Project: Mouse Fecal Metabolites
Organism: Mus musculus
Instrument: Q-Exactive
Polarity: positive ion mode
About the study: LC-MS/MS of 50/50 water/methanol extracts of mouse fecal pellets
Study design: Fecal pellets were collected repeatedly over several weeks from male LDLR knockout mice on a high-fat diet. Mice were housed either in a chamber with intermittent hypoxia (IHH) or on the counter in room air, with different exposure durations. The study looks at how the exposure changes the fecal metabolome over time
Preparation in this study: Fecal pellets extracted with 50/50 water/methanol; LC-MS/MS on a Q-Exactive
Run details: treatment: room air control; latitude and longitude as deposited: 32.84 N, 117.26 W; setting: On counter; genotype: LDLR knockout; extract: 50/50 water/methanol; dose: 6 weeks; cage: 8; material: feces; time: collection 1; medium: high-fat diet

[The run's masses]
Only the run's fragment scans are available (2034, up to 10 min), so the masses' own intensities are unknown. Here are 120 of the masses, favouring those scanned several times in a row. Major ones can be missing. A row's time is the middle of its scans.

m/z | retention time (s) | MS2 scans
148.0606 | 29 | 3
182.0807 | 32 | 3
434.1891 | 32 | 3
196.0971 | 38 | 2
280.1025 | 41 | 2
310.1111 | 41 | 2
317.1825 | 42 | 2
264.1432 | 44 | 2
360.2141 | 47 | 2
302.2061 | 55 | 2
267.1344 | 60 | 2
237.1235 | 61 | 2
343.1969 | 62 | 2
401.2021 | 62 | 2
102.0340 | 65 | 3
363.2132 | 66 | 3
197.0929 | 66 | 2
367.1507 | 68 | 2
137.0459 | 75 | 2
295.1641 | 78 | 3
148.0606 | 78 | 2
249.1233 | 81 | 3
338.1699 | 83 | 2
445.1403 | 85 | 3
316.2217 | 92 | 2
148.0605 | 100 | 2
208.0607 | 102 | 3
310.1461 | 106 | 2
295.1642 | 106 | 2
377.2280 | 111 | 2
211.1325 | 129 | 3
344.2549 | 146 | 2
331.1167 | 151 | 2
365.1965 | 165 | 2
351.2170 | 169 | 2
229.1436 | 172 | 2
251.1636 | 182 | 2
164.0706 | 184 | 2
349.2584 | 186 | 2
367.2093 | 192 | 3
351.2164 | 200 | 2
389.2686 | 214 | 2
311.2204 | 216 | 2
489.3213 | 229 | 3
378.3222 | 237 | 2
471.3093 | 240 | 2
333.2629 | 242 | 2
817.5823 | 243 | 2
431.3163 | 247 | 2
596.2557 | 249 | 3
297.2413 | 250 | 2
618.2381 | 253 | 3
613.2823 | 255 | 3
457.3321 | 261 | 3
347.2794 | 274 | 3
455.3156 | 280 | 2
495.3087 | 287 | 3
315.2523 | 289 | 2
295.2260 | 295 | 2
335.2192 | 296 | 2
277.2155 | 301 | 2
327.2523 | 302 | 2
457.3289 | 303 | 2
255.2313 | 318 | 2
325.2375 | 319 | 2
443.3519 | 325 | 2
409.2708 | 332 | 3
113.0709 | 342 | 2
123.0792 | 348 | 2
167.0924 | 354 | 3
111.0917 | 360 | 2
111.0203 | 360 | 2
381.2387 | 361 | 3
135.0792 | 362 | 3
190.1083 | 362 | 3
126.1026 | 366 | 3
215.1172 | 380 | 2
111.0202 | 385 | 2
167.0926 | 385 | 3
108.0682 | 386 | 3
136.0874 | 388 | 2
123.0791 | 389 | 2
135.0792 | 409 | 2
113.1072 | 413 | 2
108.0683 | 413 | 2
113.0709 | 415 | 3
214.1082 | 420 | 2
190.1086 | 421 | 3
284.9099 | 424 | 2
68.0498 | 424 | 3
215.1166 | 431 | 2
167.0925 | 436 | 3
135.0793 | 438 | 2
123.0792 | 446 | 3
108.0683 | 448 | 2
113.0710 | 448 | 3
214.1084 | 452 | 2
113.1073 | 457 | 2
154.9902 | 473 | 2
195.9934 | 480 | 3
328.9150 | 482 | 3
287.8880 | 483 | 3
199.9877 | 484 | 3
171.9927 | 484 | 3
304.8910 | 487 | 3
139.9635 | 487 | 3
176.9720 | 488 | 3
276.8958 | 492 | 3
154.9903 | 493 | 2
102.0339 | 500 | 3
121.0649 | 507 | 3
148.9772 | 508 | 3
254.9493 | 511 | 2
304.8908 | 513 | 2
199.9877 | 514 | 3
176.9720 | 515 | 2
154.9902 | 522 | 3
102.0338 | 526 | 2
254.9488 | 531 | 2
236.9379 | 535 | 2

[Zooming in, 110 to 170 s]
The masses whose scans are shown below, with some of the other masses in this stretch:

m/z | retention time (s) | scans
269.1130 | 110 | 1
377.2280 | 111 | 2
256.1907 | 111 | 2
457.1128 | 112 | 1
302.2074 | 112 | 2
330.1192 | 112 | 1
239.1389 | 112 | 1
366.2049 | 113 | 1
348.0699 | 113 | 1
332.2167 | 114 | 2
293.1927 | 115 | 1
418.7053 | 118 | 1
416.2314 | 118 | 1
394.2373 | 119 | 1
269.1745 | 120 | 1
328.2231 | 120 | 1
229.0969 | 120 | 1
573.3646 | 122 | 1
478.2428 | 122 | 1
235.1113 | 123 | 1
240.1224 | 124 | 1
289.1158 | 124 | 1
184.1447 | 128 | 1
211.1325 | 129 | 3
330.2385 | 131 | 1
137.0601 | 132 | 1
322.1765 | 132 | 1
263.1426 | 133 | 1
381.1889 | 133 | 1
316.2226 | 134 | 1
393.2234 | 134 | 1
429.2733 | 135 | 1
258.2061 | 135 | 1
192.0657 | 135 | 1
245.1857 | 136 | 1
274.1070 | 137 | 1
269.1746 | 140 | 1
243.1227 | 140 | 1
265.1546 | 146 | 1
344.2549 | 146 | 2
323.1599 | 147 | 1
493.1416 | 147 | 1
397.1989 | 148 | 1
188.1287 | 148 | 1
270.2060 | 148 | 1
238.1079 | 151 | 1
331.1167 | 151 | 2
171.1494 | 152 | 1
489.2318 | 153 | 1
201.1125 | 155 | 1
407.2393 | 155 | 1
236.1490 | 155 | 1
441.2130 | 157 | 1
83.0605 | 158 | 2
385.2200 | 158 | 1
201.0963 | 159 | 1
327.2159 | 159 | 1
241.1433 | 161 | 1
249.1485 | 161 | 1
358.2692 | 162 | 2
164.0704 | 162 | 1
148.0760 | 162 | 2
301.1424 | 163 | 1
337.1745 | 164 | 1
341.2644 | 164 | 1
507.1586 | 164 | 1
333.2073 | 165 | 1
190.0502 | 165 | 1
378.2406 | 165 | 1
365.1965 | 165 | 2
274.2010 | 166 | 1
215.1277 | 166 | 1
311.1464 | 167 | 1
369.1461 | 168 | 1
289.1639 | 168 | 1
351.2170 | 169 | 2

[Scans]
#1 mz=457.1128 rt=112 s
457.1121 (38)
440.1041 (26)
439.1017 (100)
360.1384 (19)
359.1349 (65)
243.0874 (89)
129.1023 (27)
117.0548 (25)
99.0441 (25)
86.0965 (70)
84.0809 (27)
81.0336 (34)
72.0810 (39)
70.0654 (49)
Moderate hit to flavin mononucleotide, Cc1cc2nc3c(=O)[nH]c(=O)nc-3n(CC(O)C(O)C(O)COP(=O)(O)O)c2cc1C; C17H21N4O9P as [M+H]+. The formula is firmer than the structure. Class: Nucleosides, nucleotides, and analogues > Flavin nucleotides.
Fragment ions: 457.1121 C17H22N4O9P+ (precursor); 439.1017 C17H20N4O8P+; 359.1349 C17H19N4O5+; 117.0548 C5H9O3+; 99.0441 C5H7O2+; 84.0809 C5H10N+; 81.0336 C5H5O+; 72.0810 C4H10N+; 70.0654 C4H8N+

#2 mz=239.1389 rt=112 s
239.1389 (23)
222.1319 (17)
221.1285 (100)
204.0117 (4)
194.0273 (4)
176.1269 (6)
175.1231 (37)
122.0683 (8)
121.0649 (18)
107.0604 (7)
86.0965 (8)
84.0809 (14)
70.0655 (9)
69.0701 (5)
Likely formula C12H18N2O3 ([M+H]+, ion C12H19N2O3+). Likely class: Carboxylic acids and derivatives.
Fragment ions: 239.1389 C12H19N2O3+ (precursor); 221.1285 C12H17N2O2+; 175.1231 C11H15N2+; 121.0649 C8H9O+; 107.0604 C6H7N2+; 86.0965 C5H12N+; 84.0809 C5H10N+; 70.0655 C4H8N+; 69.0701 C5H9+

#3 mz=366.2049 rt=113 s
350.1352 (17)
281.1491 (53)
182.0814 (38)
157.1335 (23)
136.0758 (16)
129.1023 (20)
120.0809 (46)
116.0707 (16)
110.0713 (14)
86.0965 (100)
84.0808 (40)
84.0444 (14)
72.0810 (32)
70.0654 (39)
Likely formula C18H27N3O5 ([M+H]+, ion C18H28N3O5+). Likely class: Polypeptides.
Fragment ions: 281.1491 C14H21N2O4+; 182.0814 C9H12NO3+; 157.1335 C8H17N2O+; 136.0758 C8H10NO+; 129.1023 C6H13N2O+; 120.0809 C8H10N+; 116.0707 C5H10NO2+; 110.0713 C5H8N3+; 86.0965 C5H12N+; 84.0808 C5H10N+; 84.0444 C4H6NO+; 72.0810 C4H10N+; 70.0654 C4H8N+

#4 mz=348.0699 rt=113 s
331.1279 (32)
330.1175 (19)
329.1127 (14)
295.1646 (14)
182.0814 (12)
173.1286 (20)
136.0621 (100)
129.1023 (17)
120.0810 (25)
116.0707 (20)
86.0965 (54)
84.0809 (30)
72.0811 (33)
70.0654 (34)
[M+H]+ of C10H14N5O7P; best candidate, uncertain: adenosine 5'-monophosphate, Nc1ncnc2c1ncn2C1OC(COP(=O)(O)O)C(O)C1O. Likely class: Purine nucleotides. This scan alone may not settle the call.
Chance of each structure for C10H14N5O7P [M+H]+: 0.69 adenosine 5'-monophosphate, Nc1ncnc2c1ncn2C1OC(COP(=O)(O)O)C(O)C1O; 0.03 2'-Adenylic acid, Nc1ncnc2c1ncn2C1OC(CO)C(O)C1OP(=O)(O)O; 0.28 something else
Fragment ions: 136.0621 C5H6N5+; 129.1023 C6H13N2O+; 120.0810 C8H10N+; 116.0707 C5H10NO2+; 86.0965 C5H12N+; 84.0809 C5H10N+; 72.0811 C4H10N+; 70.0654 C4H8N+

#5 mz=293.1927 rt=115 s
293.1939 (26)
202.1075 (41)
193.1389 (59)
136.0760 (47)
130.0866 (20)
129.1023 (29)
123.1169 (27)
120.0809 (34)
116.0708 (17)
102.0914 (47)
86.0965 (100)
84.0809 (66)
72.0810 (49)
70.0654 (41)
By mass alone: 123.1169 C9H15+, 116.0708 C5H10NO2+, 86.0965 C5H12N+, 84.0809 C5H10N+, 72.0810 C4H10N+, 70.0654 C4H8N+.

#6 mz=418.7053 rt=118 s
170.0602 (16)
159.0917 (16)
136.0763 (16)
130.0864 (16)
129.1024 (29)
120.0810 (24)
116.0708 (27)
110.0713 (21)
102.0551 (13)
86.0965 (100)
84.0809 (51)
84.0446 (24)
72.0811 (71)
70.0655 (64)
By mass alone: 120.0810 C8H10N+, 116.0708 C5H10NO2+, 102.0551 C4H8NO2+, 86.0965 C5H12N+, 84.0809 C5H10N+, 84.0446 C4H6NO+, 72.0811 C4H10N+, 70.0655 C4H8N+.

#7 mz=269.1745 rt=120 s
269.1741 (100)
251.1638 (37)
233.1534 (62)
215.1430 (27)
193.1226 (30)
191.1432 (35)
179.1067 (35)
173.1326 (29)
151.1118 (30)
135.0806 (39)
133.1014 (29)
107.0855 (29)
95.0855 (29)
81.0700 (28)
Composition C15H25O4+; not identified further.
Fragment ions: 269.1741 C15H25O4+ (precursor); 251.1638 C15H23O3+; 233.1534 C15H21O2+; 215.1430 C15H19O+; 193.1226 C12H17O2+; 191.1432 C13H19O+; 179.1067 C11H15O2+; 173.1326 C13H17+; 151.1118 C10H15O+; 135.0806 C9H11O+; 133.1014 C10H13+; 107.0855 C8H11+; 95.0855 C7H11+; 81.0700 C6H9+

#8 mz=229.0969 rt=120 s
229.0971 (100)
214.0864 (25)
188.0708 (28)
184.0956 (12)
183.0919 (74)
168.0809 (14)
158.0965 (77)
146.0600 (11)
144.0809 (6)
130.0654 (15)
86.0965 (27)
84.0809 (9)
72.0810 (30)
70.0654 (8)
Composition C13H13N2O2+; not identified further.
Fragment ions: 229.0971 C13H13N2O2+ (precursor); 188.0708 C11H10NO2+; 183.0919 C12H11N2+; 168.0809 C12H10N+; 158.0965 C11H12N+; 146.0600 C9H8NO+; 144.0809 C10H10N+; 130.0654 C9H8N+; 70.0654 C4H8N+

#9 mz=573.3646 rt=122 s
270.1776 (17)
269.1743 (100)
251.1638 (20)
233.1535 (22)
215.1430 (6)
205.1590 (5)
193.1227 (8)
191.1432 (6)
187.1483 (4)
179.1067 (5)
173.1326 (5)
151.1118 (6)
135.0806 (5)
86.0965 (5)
Composition C30H53O10+; not identified further.
Fragment ions: 269.1743 C15H25O4+; 251.1638 C15H23O3+; 233.1535 C15H21O2+; 215.1430 C15H19O+; 205.1590 C14H21O+; 193.1227 C12H17O2+; 191.1432 C13H19O+; 187.1483 C14H19+; 179.1067 C11H15O2+; 173.1326 C13H17+; 151.1118 C10H15O+; 135.0806 C9H11O+

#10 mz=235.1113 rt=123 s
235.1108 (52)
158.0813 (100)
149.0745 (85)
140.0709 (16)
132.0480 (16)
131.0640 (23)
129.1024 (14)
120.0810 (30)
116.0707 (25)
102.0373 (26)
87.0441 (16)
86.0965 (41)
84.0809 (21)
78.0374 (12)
Best ion formula, uncertain: C9H19N2O3S+. Likely class: Carboxylic acids and derivatives.
Fragment ions: 235.1108 C9H19N2O3S+ (precursor); 158.0813 C7H12NO3+; 149.0745 C5H13N2OS+; 140.0709 C7H10NO2+; 132.0480 C5H10NOS+; 131.0640 C5H11N2S+; 129.1024 C6H13N2O+; 120.0810 C8H10N+; 116.0707 C5H10NO2+; 102.0373 C4H8NS+; 87.0441 C4H7O2+; 86.0965 C5H12N+; 84.0809 C5H10N+; 78.0374 C2H8NS+

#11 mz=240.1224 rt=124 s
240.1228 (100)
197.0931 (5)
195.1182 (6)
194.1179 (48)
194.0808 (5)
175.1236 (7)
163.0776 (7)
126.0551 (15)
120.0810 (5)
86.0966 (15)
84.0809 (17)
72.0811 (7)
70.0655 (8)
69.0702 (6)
Likely formula C12H17NO4 ([M+H]+, ion C12H18NO4+). Likely class: Carboxylic acids and derivatives.
Fragment ions: 240.1228 C12H18NO4+ (precursor); 194.1179 C11H16NO2+; 194.0808 C10H12NO3+; 126.0551 C6H8NO2+; 120.0810 C8H10N+; 86.0966 C5H12N+; 84.0809 C5H10N+; 72.0811 C4H10N+; 70.0655 C4H8N+; 69.0702 C5H9+

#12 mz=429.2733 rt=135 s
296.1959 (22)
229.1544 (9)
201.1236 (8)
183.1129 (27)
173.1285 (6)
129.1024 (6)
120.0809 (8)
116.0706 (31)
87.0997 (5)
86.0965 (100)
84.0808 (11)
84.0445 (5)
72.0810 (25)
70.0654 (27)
Likely formula C20H36N4O6 ([M+H]+, ion C20H37N4O6+).
Fragment ions: 296.1959 C15H26N3O3+; 229.1544 C11H21N2O3+; 201.1236 C9H17N2O3+; 183.1129 C9H15N2O2+; 173.1285 C8H17N2O2+; 129.1024 C6H13N2O+; 120.0809 C8H10N+; 116.0706 C5H10NO2+; 86.0965 C5H12N+; 84.0808 C5H10N+; 84.0445 C4H6NO+; 72.0810 C4H10N+; 70.0654 C4H8N+

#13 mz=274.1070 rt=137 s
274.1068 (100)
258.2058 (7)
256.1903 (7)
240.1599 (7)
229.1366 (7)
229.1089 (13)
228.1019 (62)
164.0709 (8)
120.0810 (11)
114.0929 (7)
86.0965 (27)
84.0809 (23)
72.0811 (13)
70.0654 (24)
Likely formula C15H15NO4 ([M+H]+, ion C15H16NO4+).
Fragment ions: 274.1068 C15H16NO4+ (precursor); 228.1019 C14H14NO2+; 164.0709 C9H10NO2+; 120.0810 C8H10N+; 84.0809 C5H10N+; 72.0811 C4H10N+; 70.0654 C4H8N+

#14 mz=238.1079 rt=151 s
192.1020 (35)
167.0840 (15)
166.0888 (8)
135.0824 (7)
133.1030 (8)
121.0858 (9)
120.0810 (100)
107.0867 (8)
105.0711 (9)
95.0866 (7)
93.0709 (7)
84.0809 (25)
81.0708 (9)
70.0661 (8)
Likely formula C12H15NO4 ([M+H]+, ion C12H16NO4+). Likely class: Carboxylic acids and derivatives.
Chance of each structure for C12H15NO4 [M+H]+: 0.39 N-lactoyl-phenylalanine, CC(O)C(=O)NC(Cc1ccccc1)C(=O)O; 0.03 3-hydroxypropionyl phenylalanine, O=C(CCO)NC(Cc1ccccc1)C(=O)O; 0.58 something else
Fragment ions: 192.1020 C11H14NO2+; 120.0810 C8H10N+; 107.0867 C8H11+; 105.0711 C8H9+; 95.0866 C7H11+; 93.0709 C7H9+; 84.0809 C5H10N+; 81.0708 C6H9+; 70.0661 C4H8N+

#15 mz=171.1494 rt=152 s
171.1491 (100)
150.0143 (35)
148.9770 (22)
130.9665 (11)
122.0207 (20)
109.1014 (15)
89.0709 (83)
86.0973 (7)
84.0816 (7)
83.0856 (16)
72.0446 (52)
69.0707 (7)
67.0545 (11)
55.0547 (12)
[M+H]+ of C9H18N2O; best candidate, uncertain: 3-Cyclohexyl-1,1-dimethylurea, CN(C)C(=O)NC1CCCCC1.
Chance of each structure for C9H18N2O [M+H]+: 0.61 3-Cyclohexyl-1,1-dimethylurea, CN(C)C(=O)NC1CCCCC1; 0.39 something else
Fragment ions: 171.1491 C9H19N2O+ (precursor); 109.1014 C8H13+; 89.0709 C3H9N2O+; 86.0973 C5H12N+; 84.0816 C5H10N+; 83.0856 C6H11+; 72.0446 C3H6NO+; 69.0707 C5H9+; 67.0545 C5H7+; 55.0547 C4H7+

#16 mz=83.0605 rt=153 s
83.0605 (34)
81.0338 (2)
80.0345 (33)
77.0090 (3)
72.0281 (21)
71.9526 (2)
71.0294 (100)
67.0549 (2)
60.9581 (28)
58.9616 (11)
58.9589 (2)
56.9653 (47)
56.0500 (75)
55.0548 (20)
Composition C4H7N2+; not identified further. This scan alone may not settle the call. Some main peaks are unassigned, so the spectrum may be mixed.

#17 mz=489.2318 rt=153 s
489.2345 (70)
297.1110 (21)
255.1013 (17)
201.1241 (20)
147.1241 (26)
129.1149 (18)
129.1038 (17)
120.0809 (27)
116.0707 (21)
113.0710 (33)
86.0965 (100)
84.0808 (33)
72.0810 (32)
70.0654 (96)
By mass alone: 147.1241 C5H15N4O+, 120.0809 C8H10N+, 116.0707 C5H10NO2+, 113.0710 C5H9N2O+, 86.0965 C5H12N+, 84.0808 C5H10N+, 72.0810 C4H10N+, 70.0654 C4H8N+.

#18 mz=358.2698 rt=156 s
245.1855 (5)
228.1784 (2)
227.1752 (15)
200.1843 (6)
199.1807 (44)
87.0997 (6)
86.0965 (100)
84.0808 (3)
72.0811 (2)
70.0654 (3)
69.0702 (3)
Likely formula C18H35N3O4 ([M+H]+, ion C18H36N3O4+).
Chance of each structure for C18H35N3O4 [M+H]+: 0.15 Leu-leu-leu, CC(C)CC(N)C(=O)NC(CC(C)C)C(=O)NC(CC(C)C)C(=O)O; 0.04 Ile-Ile-Ile, CCC(C)C(N)C(=O)NC(C(=O)NC(C(=O)O)C(C)CC)C(C)CC; 0.81 something else
Fragment ions: 245.1855 C12H25N2O3+; 227.1752 C12H23N2O2+; 199.1807 C11H23N2O+; 86.0965 C5H12N+

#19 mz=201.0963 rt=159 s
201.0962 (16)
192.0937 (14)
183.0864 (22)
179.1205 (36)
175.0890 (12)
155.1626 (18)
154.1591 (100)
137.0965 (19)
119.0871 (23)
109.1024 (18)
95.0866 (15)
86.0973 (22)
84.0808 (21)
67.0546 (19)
Neutral losses: H2O to 183.0864. By mass alone: 109.1024 C8H13+, 95.0866 C7H11+, 67.0546 C5H7+.

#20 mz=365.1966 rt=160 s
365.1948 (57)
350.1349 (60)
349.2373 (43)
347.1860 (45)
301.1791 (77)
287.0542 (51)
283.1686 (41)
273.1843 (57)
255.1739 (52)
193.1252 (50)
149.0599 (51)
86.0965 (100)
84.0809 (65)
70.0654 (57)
Neutral losses: H2O to 347.1860, CH2O2 + H2O to 301.1791. By mass alone: 86.0965 C5H12N+, 84.0809 C5H10N+, 70.0654 C4H8N+. Candidate ion formulas, none certain: C21H25N4O2+ 0.44.

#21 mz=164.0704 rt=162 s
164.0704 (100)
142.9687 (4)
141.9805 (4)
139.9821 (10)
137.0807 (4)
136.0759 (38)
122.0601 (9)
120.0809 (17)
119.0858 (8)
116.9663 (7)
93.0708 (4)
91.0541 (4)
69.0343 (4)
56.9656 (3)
Tentatively Tyrosine, NC(Cc1ccc(O)cc1)C(=O)O or a related isomer (C9H11NO3, [M+H-H2O]+).
Chance of each structure for C9H11NO3 [M+H-H2O]+: 0.07 Tyrosine, NC(Cc1ccc(O)cc1)C(=O)O; 0.03 3-Hydroxyphenylalanine, NC(Cc1cccc(O)c1)C(=O)O; 0.90 something else
Fragment ions: 164.0704 C9H10NO2+ (precursor); 136.0759 C8H10NO+; 122.0601 C7H8NO+; 120.0809 C8H10N+; 93.0708 C7H9+; 91.0541 C7H7+; 69.0343 C4H5O+

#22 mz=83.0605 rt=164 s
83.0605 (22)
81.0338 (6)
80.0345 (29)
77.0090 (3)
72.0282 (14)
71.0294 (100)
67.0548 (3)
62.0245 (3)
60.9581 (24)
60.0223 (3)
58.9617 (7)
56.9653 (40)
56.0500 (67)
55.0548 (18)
Composition C4H7N2+; not identified further. This scan alone may not settle the call. Some main peaks are unassigned, so the spectrum may be mixed.

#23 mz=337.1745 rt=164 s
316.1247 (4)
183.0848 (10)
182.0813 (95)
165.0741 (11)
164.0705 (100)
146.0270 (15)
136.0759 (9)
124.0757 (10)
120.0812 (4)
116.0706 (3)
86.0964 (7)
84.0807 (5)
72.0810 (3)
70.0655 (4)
Likely formula C17H24N2O5 ([M+H]+, ion C17H25N2O5+). This scan alone may not settle the call.
Fragment ions: 182.0813 C9H12NO3+; 164.0705 C9H10NO2+; 136.0759 C8H10NO+; 124.0757 C7H10NO+; 86.0964 C5H12N+; 84.0807 C5H10N+; 70.0655 C4H8N+

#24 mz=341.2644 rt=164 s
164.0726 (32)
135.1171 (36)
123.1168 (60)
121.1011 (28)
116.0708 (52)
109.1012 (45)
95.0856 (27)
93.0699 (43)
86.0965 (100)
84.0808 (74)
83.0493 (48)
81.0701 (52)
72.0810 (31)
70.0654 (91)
By mass alone: 135.1171 C10H15+, 123.1168 C9H15+, 121.1011 C9H13+, 116.0708 C5H10NO2+, 109.1012 C8H13+, 95.0856 C7H11+, 93.0699 C7H9+, 86.0965 C5H12N+, 84.0808 C5H10N+, 81.0701 C6H9+, 72.0810 C4H10N+, 70.0654 C4H8N+.

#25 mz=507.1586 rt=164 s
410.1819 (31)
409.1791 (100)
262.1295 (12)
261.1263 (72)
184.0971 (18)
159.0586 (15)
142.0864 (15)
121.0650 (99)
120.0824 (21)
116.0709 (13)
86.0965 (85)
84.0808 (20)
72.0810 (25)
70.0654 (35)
Likely formula C20H31N2O9PS ([M+H]+, ion C20H32N2O9PS+).
Chance of each structure for C20H31N2O9PS [M+H]+: 0.08 CC(C(=O)SCCNC(=O)CCNC(=O)C(O)C(C)(C)COP(=O)(O)O)c1ccc(O)cc1 (in silico); 0.03 CC(C)(COP(=O)(O)O)C(O)C(=O)NCCC(=O)NCCSC(=O)CCc1ccc(O)cc1 (in silico); 0.89 something else
Fragment ions: 409.1791 C20H29N2O5S+; 184.0971 C9H14NO3+; 159.0586 C6H11N2OS+; 142.0864 C7H12NO2+; 121.0650 C8H9O+; 116.0709 C5H10NO2+; 86.0965 C5H12N+; 84.0808 C5H10N+; 72.0810 C4H10N+; 70.0654 C4H8N+

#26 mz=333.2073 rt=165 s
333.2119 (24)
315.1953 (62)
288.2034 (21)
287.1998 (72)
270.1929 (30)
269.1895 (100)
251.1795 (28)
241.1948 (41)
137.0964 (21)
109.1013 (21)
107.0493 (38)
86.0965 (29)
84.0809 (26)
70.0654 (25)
Neutral losses: H2O to 315.1953. By mass alone: 109.1013 C8H13+, 86.0965 C5H12N+, 84.0809 C5H10N+, 70.0654 C4H8N+.

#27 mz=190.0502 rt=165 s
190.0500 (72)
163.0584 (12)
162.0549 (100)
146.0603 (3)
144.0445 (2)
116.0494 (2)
Likely Kynurenic acid, O=C(O)c1cc(=O)c2ccccc2[nH]1 (C10H7NO3, [M+H]+). Likely class: Quinolines and derivatives.
Chance of each structure for C10H7NO3 [M+H]+: 0.79 Kynurenic acid, O=C(O)c1cc(=O)c2ccccc2[nH]1; 0.05 8-hydroxy-2-quinolinecarboxylic acid, O=C(O)c1ccc2cccc(O)c2n1; 0.16 something else
Fragment ions: 190.0500 C10H8NO3+ (precursor); 162.0549 C9H8NO2+

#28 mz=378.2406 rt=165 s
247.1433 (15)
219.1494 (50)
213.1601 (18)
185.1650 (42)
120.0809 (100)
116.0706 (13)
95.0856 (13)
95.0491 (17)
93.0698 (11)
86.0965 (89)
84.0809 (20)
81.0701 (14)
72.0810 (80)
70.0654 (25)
Tentatively Phe-Val-Ile, CCC(C)C(NC(=O)C(NC(=O)C(N)Cc1ccccc1)C(C)C)C(=O)O or a related isomer (C20H31N3O4, [M+H]+).
Fragment ions: 247.1433 C14H19N2O2+; 219.1494 C13H19N2O+; 213.1601 C11H21N2O2+; 185.1650 C10H21N2O+; 120.0809 C8H10N+; 116.0706 C5H10NO2+; 95.0856 C7H11+; 95.0491 C6H7O+; 93.0698 C7H9+; 86.0965 C5H12N+; 84.0809 C5H10N+; 81.0701 C6H9+; 72.0810 C4H10N+; 70.0654 C4H8N+

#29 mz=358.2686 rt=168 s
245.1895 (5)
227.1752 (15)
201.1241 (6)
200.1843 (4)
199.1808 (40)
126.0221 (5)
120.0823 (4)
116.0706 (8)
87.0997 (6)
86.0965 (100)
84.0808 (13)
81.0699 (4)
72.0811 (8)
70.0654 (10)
Likely formula C18H35N3O4 ([M+H]+, ion C18H36N3O4+).
Chance of each structure for C18H35N3O4 [M+H]+: 0.15 Leu-leu-leu, CC(C)CC(N)C(=O)NC(CC(C)C)C(=O)NC(CC(C)C)C(=O)O; 0.04 Ile-Ile-Ile, CCC(C)C(N)C(=O)NC(C(=O)NC(C(=O)O)C(C)CC)C(C)CC; 0.81 something else
Fragment ions: 245.1895 C17H25O+; 227.1752 C12H23N2O2+; 201.1241 C9H17N2O3+; 199.1808 C11H23N2O+; 116.0706 C5H10NO2+; 86.0965 C5H12N+; 84.0808 C5H10N+; 81.0699 C6H9+; 72.0811 C4H10N+; 70.0654 C4H8N+

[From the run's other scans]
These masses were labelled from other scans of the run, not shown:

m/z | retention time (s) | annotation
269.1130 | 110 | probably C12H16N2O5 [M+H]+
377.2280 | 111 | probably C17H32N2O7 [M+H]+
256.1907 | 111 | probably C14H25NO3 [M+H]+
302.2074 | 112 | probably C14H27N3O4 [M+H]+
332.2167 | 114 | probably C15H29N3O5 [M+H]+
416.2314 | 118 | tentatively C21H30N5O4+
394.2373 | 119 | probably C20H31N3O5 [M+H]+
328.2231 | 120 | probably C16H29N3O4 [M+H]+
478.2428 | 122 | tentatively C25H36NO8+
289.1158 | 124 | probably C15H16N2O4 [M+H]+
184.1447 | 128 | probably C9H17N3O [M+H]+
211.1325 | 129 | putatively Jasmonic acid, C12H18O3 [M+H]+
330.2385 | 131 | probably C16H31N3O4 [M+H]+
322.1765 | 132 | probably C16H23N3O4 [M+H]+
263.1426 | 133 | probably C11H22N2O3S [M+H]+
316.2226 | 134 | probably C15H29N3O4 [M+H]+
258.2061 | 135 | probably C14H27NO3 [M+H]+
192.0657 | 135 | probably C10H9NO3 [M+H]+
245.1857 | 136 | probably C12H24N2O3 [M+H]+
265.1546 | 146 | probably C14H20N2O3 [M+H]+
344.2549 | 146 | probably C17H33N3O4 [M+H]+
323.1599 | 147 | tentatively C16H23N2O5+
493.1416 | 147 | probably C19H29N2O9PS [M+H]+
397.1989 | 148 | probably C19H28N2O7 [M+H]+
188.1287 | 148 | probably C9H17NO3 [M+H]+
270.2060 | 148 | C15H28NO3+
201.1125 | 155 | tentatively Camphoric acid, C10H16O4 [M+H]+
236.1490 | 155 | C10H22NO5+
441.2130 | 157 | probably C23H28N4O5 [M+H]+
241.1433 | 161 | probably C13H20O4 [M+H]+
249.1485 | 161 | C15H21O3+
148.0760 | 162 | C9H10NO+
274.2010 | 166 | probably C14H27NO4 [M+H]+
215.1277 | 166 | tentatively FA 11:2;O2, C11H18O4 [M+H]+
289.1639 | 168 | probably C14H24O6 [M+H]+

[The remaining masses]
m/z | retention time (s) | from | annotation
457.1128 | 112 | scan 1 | tentatively flavin mononucleotide or an isomer, C17H21N4O9P [M+H]+
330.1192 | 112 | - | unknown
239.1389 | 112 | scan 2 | probably C12H18N2O3 [M+H]+
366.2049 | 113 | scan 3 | probably C18H27N3O5 [M+H]+
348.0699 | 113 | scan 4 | tentatively adenosine 5'-monophosphate, C10H14N5O7P [M+H]+
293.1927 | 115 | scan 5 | unknown
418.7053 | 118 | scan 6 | unknown
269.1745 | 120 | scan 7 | C15H25O4+
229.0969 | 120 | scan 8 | C13H13N2O2+
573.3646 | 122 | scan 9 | C30H53O10+
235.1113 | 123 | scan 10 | tentatively C9H19N2O3S+
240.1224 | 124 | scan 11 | probably C12H17NO4 [M+H]+
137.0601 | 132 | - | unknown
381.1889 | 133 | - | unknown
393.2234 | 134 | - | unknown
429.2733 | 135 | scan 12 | probably C20H36N4O6 [M+H]+
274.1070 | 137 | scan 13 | probably C15H15NO4 [M+H]+
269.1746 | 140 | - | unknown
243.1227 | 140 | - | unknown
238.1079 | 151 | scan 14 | probably C12H15NO4 [M+H]+
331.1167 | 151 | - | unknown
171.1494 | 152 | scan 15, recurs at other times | tentatively 3-Cyclohexyl-1,1-dimethylurea, C9H18N2O [M+H]+ (perhaps background, or a peak's tail)
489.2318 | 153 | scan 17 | unknown
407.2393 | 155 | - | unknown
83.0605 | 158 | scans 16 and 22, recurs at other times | probably C4H7N2+ (the spectrum may be mixed) (perhaps background, or a peak's tail)
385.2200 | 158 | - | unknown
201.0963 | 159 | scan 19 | unknown
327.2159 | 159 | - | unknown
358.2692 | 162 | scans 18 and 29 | probably C18H35N3O4 [M+H]+
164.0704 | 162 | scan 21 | tentatively Tyrosine or an isomer, C9H11NO3 [M+H-H2O]+
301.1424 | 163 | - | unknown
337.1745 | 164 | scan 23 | probably C17H24N2O5 [M+H]+
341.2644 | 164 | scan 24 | unknown
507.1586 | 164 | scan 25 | probably C20H31N2O9PS [M+H]+
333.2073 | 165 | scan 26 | unknown
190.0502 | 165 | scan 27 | likely Kynurenic acid, C10H7NO3 [M+H]+
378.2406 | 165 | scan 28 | tentatively Phe-Val-Ile or an isomer, C20H31N3O4 [M+H]+
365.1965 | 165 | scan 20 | unknown
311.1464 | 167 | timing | probably [M+Na]+ of the molecule that gives 289.1639 (C14H24O6)
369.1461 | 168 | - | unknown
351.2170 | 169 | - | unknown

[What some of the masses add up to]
- At 168 s, 2 masses probably come from one molecule, C14H24O6: 289.1639 [M+H]+ and 311.1464 [M+Na]+.